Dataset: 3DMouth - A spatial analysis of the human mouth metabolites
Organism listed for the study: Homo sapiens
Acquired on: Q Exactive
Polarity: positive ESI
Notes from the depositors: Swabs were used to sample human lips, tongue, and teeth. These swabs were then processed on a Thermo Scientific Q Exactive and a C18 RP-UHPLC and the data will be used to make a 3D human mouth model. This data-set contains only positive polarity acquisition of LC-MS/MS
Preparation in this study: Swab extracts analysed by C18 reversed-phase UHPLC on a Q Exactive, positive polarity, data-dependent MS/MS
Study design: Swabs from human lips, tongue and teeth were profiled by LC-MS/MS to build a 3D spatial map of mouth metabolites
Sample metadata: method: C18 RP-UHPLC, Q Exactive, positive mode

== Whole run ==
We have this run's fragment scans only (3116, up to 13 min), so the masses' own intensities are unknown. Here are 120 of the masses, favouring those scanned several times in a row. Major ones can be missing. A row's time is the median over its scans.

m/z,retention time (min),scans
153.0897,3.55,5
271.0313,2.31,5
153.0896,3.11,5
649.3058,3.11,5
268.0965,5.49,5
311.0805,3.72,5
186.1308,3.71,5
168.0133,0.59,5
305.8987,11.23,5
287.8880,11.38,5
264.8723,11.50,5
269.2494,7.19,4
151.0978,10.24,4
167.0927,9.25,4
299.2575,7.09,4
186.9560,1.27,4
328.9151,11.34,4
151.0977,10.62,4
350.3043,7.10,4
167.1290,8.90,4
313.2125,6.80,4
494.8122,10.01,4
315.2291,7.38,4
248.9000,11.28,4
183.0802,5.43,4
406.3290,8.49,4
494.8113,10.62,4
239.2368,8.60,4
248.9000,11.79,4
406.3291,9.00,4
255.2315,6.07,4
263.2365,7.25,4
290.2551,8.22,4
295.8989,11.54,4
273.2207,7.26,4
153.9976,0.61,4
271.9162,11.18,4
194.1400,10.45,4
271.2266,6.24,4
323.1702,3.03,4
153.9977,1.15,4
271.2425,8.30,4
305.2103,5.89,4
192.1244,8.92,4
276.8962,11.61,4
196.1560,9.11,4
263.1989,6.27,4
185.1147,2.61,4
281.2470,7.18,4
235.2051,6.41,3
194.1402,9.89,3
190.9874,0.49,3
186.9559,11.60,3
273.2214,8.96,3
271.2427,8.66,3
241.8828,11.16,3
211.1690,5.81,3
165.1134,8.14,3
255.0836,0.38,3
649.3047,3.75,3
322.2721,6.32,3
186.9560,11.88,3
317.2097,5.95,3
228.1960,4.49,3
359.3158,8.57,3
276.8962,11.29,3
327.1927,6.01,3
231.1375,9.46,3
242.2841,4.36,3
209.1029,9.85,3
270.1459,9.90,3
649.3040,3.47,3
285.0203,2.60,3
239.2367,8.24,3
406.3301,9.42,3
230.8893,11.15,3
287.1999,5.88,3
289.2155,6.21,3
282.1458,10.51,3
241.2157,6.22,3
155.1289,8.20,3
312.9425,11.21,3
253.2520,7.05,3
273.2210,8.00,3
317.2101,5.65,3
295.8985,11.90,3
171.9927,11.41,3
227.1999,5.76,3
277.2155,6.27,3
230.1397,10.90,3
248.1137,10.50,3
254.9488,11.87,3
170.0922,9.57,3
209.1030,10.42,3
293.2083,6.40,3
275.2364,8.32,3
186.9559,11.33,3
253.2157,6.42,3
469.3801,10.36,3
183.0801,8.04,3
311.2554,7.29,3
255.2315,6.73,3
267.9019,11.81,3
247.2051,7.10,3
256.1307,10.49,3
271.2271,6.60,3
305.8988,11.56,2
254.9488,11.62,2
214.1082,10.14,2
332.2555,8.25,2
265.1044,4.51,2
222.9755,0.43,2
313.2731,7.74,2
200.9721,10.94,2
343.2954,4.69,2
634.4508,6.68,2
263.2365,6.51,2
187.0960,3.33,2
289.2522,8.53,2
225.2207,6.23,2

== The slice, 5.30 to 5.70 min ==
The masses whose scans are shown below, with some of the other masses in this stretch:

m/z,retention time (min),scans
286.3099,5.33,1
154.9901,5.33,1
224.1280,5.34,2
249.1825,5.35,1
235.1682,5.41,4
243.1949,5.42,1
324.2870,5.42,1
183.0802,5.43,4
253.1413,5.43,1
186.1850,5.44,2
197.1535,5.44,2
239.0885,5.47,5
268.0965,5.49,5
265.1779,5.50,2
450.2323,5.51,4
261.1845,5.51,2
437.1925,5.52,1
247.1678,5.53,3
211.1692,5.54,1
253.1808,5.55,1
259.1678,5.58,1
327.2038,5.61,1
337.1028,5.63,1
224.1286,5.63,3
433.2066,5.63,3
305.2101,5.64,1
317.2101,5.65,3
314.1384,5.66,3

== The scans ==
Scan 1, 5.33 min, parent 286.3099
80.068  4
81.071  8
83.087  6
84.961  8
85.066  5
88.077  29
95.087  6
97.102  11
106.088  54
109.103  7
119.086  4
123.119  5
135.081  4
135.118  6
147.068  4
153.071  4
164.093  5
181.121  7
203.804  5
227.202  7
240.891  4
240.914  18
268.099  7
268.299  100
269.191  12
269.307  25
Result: Ion formula C18H40NO+; adduct and structure open.

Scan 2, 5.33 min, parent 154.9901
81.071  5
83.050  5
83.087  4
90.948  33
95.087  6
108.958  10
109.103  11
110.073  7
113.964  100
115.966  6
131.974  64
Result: Reads as iron adduct ion (FeC4H7N2O+).

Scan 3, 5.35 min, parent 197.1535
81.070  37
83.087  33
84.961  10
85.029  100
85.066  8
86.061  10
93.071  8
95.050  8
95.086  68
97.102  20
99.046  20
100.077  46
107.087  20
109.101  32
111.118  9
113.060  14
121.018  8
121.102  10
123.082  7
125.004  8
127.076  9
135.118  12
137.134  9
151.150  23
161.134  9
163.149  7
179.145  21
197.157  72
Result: By mass alone: 163.149 C12H19+, 137.134 C10H17+, 135.118 C10H15+, 127.076 C7H11O2+, 113.060 C6H9O2+, 111.118 C8H15+, 109.101 C8H13+, 95.086 C7H11+, 95.050 C6H7O+, 93.071 C7H9+, 85.029 C4H5O2+, 81.070 C6H9+.

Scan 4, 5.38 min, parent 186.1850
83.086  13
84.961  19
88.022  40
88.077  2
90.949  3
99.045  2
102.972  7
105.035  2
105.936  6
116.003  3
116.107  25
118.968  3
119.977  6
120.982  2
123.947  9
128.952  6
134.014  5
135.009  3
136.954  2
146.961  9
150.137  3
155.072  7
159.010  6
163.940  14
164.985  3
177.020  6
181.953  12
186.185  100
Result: Tentative composition C11H24NO+.

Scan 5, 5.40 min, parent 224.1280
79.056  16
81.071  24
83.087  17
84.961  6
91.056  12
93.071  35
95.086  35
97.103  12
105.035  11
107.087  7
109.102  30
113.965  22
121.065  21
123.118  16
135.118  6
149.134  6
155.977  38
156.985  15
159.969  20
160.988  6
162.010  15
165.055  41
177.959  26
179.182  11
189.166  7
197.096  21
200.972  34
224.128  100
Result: Tentative composition C12H18NO3+.
Fragment ions: 79.056 C6H7+ | 81.071 C6H9+ | 83.087 C6H11+ | 91.056 C7H7+ | 93.071 C7H9+ | 95.086 C7H11+ | 97.103 C7H13+ | 105.035 C7H5O+ | 107.087 C8H11+ | 109.102 C8H13+ | 121.065 C8H9O+ | 123.118 C9H15+ | 135.118 C10H15+ | 149.134 C11H17+ | 165.055 C9H9O3+ | 224.128 precursor

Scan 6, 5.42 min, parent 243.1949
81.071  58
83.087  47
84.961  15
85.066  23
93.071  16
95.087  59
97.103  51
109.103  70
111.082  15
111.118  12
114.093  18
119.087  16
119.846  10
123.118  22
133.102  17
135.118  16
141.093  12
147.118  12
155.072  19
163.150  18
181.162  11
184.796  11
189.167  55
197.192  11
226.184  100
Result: By mass alone: 111.118 C8H15+.

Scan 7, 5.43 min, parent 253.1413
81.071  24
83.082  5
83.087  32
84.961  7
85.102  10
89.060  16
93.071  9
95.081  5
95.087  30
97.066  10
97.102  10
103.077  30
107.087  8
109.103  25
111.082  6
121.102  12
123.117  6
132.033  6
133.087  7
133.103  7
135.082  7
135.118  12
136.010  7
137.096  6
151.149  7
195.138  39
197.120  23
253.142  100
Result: Tentative composition C12H22NaO4+. This spectrum alone may not be enough to confirm it.
Fragment ions: 81.071 C6H9+ | 83.087 C6H11+ | 85.102 C6H13+ | 89.060 C4H9O2+ | 93.071 C7H9+ | 95.087 C7H11+ | 97.066 C6H9O+ | 97.102 C7H13+ | 103.077 C5H11O2+ | 107.087 C8H11+ | 109.103 C8H13+ | 111.082 C7H11O+ | 121.102 C9H13+ | 123.117 C9H15+ | 133.087 C6H13O3+ | 133.103 C10H13+ | 135.118 C10H15+ | 137.096 C9H13O+ | 151.149 C11H19+ | 195.138 C12H19O2+ | 253.142 precursor

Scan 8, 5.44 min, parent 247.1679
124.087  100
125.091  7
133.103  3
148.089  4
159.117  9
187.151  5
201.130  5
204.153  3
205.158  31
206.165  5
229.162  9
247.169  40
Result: Possibly a dimer of the ion at 124.087. Losses from the precursor: C2H2O to 205.158. By mass alone: 124.087 C6H10N3+.

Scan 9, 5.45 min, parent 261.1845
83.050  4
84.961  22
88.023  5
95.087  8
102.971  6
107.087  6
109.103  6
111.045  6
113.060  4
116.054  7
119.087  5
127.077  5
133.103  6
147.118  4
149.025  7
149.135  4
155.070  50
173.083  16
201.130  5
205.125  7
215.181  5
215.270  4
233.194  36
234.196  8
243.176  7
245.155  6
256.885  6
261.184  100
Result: Losses from the precursor: H2O to 243.176. By mass alone: 173.083 C9H9N4+, 147.118 C11H15+, 127.077 C7H11O2+, 113.060 C6H9O2+, 111.045 C6H7O2+, 107.087 C8H11+.

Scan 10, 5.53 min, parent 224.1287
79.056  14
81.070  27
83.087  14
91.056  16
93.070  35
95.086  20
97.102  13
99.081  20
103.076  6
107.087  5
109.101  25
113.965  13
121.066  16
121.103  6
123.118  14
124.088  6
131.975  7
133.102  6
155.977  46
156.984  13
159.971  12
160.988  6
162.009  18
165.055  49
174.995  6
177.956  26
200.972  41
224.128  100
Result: Tentative composition C12H18NO3+. This scan alone may not settle the call.
Fragment ions: 79.056 C6H7+ | 81.070 C6H9+ | 83.087 C6H11+ | 91.056 C7H7+ | 93.070 C7H9+ | 95.086 C7H11+ | 97.102 C7H13+ | 99.081 C6H11O+ | 103.076 C5H11O2+ | 107.087 C8H11+ | 109.101 C8H13+ | 121.103 C9H13+ | 123.118 C9H15+ | 133.102 C10H13+ | 165.055 C9H9O3+ | 224.128 precursor

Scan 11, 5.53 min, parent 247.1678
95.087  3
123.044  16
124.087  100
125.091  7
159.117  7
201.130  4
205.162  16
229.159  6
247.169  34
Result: Possibly a dimer of the ion at 124.087. By mass alone: 159.117 C12H15+, 124.087 C6H10N3+.

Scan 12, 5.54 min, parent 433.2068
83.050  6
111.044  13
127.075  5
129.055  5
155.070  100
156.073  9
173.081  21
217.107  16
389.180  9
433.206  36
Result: Tentatively Lactone G (AA-DEG), O=C1CCCCC(=O)OCCOCCO1 (C10H16O5, [2M+H]+). Another ion of the same compound would help confirm this.
Fragment ions: 83.050 C5H7O+ | 111.044 C6H7O2+ | 127.075 C7H11O2+ | 129.055 C6H9O3+ | 155.070 C8H11O3+ | 173.081 C8H13O4+ | 433.206 precursor

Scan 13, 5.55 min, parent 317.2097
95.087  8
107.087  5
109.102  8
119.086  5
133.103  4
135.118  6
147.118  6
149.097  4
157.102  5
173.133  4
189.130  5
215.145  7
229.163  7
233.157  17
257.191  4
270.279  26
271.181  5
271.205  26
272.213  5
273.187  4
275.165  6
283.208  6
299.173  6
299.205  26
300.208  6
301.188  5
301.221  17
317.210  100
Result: Losses from the precursor: C3H6 to 275.165, CH2O2 to 271.205, C2H4O2 to 257.191. By mass alone: 149.097 C10H13O+, 147.118 C11H15+, 135.118 C10H15+, 119.086 C9H11+, 109.102 C8H13+, 107.087 C8H11+.

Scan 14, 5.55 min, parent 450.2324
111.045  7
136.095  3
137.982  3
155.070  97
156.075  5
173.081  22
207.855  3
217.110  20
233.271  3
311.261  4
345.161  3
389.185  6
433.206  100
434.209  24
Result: Ion formula C20H36NO10+; adduct and structure open. This scan alone may not settle the call.
Fragment ions: 111.045 C6H7O2+ | 155.070 C8H11O3+ | 173.081 C8H13O4+ | 217.110 C13H15NO2+•

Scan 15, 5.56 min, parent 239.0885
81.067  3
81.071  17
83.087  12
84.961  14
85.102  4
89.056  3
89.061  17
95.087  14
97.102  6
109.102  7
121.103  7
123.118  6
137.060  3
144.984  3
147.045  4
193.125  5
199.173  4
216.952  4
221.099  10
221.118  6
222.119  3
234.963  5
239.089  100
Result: By mass alone: 109.102 C8H13+, 97.102 C7H13+, 85.102 C6H13+.

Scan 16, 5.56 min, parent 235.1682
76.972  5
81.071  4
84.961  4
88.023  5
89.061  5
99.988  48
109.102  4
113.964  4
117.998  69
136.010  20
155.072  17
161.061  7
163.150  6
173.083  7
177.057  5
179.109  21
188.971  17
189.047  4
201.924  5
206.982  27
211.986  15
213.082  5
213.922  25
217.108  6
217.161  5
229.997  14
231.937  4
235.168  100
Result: By mass alone: 109.102 C8H13+.

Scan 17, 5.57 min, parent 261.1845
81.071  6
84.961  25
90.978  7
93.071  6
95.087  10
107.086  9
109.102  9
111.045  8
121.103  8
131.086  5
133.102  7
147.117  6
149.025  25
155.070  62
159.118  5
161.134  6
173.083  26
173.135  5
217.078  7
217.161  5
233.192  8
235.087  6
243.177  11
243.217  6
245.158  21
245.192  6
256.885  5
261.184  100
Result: Losses from the precursor: CO to 233.192. By mass alone: 173.083 C9H9N4+, 159.118 C12H15+, 147.117 C11H15+, 133.102 C10H13+, 131.086 C10H11+, 109.102 C8H13+, 107.086 C8H11+, 93.071 C7H9+, 81.071 C6H9+.

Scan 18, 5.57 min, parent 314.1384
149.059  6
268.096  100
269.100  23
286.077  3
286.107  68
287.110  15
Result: Ion formula C18H20NO4+; adduct and structure open. This scan alone may not settle the call.

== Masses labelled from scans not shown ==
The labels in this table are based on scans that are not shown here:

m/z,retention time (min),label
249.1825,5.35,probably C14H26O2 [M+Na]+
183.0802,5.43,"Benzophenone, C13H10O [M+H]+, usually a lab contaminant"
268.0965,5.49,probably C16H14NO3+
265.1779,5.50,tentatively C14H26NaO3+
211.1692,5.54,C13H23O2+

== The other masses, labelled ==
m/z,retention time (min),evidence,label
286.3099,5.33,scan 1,probably C18H40NO+
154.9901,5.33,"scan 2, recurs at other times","probably an iron adduct ion (perhaps background, or a peak's tail)"
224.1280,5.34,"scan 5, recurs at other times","tentatively C12H18NO3+ (perhaps background, or a peak's tail)"
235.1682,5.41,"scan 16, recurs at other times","unassigned (perhaps background, or a peak's tail)"
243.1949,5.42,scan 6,unassigned
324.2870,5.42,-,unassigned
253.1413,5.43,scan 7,tentatively C12H22NaO4+
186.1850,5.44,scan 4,tentatively C11H24NO+
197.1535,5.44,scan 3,unassigned
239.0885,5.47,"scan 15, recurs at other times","unassigned (perhaps background, or a peak's tail)"
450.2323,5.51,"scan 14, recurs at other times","probably C20H36NO10+ (perhaps background, or a peak's tail)"
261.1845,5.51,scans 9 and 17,unassigned
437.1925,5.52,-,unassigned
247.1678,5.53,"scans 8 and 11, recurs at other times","unassigned (perhaps background, or a peak's tail)"
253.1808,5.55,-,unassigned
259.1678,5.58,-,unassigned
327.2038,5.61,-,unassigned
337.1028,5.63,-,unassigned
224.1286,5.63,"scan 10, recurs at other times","tentatively C12H18NO3+ (perhaps background, or a peak's tail)"
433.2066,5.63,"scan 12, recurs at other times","tentatively Lactone G (AA-DEG), C10H16O5 [2M+H]+, usually a lab contaminant (perhaps background, or a peak's tail)"
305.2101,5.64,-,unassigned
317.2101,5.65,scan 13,unassigned
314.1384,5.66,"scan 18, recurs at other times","probably C18H20NO4+ (perhaps background, or a peak's tail)"